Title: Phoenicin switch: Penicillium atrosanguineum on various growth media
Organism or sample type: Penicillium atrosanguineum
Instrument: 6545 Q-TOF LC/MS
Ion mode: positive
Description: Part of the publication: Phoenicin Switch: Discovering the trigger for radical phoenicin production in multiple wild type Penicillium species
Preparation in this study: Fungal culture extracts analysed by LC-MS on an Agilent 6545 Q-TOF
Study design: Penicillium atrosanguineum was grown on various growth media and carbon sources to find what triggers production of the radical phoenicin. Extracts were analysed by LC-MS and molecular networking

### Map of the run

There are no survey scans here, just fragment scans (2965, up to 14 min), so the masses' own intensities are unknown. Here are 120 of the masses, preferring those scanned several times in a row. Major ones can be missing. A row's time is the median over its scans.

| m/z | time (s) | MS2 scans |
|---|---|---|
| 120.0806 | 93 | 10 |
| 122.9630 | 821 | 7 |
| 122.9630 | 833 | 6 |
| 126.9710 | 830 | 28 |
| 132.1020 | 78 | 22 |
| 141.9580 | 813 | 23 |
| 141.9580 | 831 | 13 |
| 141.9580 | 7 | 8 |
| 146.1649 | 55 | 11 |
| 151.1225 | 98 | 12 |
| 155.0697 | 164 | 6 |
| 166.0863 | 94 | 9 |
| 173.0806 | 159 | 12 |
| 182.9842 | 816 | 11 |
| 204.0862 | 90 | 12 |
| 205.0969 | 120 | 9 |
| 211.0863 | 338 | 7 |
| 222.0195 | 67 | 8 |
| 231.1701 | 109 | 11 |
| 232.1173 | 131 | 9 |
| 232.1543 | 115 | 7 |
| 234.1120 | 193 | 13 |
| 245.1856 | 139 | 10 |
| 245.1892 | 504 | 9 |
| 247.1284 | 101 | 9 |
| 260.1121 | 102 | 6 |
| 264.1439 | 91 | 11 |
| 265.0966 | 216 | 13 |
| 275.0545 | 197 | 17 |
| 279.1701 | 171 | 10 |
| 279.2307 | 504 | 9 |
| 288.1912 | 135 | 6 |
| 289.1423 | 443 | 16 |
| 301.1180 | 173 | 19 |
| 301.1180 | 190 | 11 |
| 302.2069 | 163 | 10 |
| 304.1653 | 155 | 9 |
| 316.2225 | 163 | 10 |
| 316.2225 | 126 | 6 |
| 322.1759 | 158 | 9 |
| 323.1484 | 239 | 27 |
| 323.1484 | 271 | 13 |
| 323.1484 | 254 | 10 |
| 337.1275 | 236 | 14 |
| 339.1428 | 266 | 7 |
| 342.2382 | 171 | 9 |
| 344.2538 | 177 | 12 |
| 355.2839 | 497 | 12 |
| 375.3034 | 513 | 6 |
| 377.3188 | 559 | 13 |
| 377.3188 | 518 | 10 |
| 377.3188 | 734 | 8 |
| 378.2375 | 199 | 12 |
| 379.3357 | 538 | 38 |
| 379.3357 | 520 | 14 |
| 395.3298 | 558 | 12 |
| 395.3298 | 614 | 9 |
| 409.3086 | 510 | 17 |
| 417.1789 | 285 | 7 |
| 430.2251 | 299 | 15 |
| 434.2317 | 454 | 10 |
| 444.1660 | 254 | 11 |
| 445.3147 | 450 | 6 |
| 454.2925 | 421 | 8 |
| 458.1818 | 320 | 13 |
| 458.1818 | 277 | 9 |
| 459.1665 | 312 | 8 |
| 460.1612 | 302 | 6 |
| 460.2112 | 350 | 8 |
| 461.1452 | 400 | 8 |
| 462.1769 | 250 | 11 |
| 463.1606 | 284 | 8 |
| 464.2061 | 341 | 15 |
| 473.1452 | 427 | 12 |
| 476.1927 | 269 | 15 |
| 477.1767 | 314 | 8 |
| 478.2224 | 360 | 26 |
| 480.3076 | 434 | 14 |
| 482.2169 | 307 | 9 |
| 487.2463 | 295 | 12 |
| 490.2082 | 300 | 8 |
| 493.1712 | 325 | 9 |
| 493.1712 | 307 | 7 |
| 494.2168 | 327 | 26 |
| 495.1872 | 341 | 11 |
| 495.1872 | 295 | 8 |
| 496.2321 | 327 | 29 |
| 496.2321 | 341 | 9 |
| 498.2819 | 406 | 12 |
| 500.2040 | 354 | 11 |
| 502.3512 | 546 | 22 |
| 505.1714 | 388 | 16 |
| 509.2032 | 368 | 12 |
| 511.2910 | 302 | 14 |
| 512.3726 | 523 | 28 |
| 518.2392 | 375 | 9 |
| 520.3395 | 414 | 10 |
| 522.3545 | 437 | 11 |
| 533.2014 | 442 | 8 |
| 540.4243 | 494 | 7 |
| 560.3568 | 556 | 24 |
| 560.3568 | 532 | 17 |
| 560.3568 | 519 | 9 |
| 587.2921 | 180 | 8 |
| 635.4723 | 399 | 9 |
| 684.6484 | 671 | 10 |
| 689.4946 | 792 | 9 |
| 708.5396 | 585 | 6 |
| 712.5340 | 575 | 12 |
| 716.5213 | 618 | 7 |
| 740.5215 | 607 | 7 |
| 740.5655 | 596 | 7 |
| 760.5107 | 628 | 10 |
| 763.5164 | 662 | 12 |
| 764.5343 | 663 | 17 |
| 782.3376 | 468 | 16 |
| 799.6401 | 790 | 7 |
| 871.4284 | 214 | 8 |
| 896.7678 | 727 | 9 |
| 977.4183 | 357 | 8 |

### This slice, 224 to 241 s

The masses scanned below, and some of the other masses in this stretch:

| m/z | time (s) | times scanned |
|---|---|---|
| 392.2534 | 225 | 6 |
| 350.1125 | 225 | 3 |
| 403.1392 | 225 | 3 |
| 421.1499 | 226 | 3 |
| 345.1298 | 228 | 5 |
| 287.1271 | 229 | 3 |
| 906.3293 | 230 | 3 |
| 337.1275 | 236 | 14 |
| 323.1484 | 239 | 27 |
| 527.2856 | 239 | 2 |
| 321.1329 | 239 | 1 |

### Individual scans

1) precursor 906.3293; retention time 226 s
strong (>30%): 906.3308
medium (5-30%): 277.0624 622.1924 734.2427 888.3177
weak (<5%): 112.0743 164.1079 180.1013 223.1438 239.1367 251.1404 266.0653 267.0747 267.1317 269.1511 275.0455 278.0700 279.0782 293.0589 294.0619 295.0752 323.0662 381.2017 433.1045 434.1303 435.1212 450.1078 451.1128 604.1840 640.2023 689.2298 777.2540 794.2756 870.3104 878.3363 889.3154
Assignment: Mass differences fit H2O to 888.3177, 2 H2O to 870.3104.

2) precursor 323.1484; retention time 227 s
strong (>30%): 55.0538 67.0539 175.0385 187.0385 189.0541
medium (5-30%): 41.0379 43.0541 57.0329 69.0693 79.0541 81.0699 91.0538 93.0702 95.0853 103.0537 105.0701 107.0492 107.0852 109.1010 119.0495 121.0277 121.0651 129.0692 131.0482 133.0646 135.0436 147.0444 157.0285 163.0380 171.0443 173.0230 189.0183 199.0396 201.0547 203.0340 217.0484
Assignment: Likely metal adduct ion. Estimated probability 0.61.

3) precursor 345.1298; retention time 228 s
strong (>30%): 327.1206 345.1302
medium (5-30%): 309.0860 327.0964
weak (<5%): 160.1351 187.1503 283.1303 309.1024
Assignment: Ion formula probably C17H22NaO6+. This scan alone may not settle the call. Estimated probability 0.79.
Assigned peaks: 345.1302: precursor; 327.1206: C17H20NaO5+ (H2O lost); 283.1303: C16H20NaO3+ (CH2O3 lost)

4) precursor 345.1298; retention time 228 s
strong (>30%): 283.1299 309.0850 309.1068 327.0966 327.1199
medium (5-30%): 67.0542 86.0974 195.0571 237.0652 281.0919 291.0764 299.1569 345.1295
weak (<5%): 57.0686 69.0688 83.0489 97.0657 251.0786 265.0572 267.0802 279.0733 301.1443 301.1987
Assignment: Ion formula probably C17H22NaO6+.

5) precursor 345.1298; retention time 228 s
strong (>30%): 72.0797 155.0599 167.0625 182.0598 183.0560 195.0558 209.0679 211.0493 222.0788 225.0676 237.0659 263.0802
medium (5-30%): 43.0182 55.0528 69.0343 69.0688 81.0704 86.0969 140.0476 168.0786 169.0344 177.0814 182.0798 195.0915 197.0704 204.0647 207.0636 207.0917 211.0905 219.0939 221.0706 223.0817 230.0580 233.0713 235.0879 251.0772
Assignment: By mass alone: 86.0969 C5H12N+, 81.0704 C6H9+, 43.0182 C2H3O+. Commonly read as 86.0969 (leucine or isoleucine immonium), though other structures fit.

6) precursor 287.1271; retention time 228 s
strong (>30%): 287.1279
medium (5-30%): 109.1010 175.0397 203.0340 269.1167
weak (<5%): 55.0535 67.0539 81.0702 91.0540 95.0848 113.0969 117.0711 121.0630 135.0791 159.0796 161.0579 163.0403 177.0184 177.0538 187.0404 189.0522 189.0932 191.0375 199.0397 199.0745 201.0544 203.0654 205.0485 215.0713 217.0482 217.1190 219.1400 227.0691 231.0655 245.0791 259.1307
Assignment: Composition C17H19O4+; not identified further. Estimated probability 0.99.
Assigned peaks: 287.1279: precursor; 269.1167: C17H17O3+ (H2O lost); 231.0655: C13H11O4+ (C4H8 lost); 227.0691: C14H11O3+ (C3H8O lost); 217.0482: C12H9O4+ (C5H10 lost); 205.0485: C11H9O4+ (C6H10 lost); 203.0340: C11H7O4+ (C6H12 lost); 201.0544: C12H9O3+ (C5H10O lost); 199.0745: C13H11O2+ (C4H8O2 lost); 177.0538: C10H9O3+; 177.0184: C9H5O4+; 159.0796: C11H11O+; 113.0969: C7H13O+; 109.1010: C8H13+; 95.0848: C7H11+; 91.0540: C7H7+; 81.0702: C6H9+; 67.0539: C5H7+; 55.0535: C4H7+

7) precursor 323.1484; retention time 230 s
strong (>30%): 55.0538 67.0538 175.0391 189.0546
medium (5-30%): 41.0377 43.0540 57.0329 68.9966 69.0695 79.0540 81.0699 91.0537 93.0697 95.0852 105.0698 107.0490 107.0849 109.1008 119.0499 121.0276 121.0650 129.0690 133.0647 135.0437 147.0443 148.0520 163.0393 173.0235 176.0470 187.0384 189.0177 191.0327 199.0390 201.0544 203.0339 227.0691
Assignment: Likely metal adduct ion. Estimated probability 0.61.

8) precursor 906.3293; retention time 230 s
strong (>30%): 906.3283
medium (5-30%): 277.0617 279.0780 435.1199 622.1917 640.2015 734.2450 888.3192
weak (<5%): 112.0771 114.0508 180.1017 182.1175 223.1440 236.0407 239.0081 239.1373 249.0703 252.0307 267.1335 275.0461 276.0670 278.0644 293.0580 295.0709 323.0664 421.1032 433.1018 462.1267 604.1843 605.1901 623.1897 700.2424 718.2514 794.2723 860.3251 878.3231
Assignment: Mass differences fit H2O to 888.3192, CH2O2 to 860.3251.

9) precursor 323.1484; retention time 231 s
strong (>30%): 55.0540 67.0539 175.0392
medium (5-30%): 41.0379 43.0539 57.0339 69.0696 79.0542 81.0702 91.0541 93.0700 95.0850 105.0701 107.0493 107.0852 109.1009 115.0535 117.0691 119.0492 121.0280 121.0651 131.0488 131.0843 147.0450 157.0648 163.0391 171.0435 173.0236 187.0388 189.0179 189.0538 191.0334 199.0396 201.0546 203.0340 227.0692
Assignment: Likely metal adduct ion. Estimated probability 0.61.

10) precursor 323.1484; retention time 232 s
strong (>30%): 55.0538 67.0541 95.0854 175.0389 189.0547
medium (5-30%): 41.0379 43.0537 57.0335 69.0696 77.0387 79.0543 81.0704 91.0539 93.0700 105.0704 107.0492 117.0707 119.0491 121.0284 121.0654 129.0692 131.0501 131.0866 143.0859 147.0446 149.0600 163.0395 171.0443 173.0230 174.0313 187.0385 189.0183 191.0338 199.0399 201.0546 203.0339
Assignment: Likely metal adduct ion. Estimated probability 0.61.

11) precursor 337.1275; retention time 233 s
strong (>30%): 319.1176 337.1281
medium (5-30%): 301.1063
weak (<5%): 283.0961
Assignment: Likely formula C17H20O7 ([M+H]+, ion C17H21O7+). Estimated probability 0.96.
Assigned peaks: 337.1281: precursor; 319.1176: C17H19O6+ (H2O lost); 301.1063: C17H17O5+ (2 H2O lost); 283.0961: C17H15O4+ (3 H2O lost)

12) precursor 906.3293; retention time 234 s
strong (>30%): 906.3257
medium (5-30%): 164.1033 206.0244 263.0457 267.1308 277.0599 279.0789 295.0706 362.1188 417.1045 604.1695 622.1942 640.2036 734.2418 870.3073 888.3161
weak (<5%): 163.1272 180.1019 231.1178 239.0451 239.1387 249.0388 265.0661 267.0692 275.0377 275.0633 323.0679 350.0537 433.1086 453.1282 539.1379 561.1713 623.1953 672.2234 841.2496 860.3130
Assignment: Mass differences fit H2O to 888.3161, 2 H2O to 870.3073.

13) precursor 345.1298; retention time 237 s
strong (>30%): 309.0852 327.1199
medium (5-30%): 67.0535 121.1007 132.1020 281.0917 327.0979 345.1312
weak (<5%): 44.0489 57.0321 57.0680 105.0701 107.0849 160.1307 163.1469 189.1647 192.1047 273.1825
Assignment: Ion formula probably C17H22NaO6+. Estimated probability 0.80.
Assigned peaks: 345.1312: precursor; 327.1199: C17H20NaO5+ (H2O lost); 121.1007: C9H13+; 107.0849: C8H11+; 67.0535: C5H7+

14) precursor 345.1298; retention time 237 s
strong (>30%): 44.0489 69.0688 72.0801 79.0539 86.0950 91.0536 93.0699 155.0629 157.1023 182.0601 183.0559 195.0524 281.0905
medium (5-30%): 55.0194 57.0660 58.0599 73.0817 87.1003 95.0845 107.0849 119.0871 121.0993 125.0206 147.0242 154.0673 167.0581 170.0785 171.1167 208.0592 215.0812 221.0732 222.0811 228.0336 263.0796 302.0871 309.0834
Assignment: By mass alone: 171.1167 C13H15+, 107.0849 C8H11+, 93.0699 C7H9+, 91.0536 C7H7+, 79.0539 C6H7+, 72.0801 C4H10N+, 44.0489 C2H6N+. Commonly read as 91.0536 (benzyl or tropylium), though other structures fit.

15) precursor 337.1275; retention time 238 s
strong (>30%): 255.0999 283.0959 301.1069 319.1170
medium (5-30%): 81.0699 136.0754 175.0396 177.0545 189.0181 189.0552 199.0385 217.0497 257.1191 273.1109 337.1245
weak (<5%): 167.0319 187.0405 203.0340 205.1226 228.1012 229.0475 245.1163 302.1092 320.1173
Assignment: Likely formula C17H20O7 ([M+H]+, ion C17H21O7+). Estimated probability 0.85.
Assigned peaks: 337.1245: precursor; 319.1170: C17H19O6+ (H2O lost); 301.1069: C17H17O5+ (2 H2O lost); 283.0959: C17H15O4+ (3 H2O lost); 273.1109: C16H17O4+ (CH2O2 + H2O lost); 245.1163: C15H17O3+ (C2H4O4 lost); 217.0497: C12H9O4+; 203.0340: C11H7O4+; 189.0552: C11H9O3+; 177.0545: C10H9O3+; 175.0396: C10H7O3+; 81.0699: C6H9+

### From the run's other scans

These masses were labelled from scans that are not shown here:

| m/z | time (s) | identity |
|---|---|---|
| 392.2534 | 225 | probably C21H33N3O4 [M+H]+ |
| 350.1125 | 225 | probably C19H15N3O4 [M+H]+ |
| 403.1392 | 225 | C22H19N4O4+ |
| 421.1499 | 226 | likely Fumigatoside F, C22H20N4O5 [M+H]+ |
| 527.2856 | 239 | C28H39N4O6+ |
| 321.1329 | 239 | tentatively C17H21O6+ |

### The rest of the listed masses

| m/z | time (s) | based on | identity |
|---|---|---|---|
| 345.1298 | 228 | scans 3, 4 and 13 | tentatively C17H22NaO6+ |
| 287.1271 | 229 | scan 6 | C17H19O4+ |
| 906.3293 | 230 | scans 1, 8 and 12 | unknown |
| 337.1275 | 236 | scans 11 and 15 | probably C17H20O7 [M+H]+ |
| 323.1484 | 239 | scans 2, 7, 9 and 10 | probably a metal adduct ion |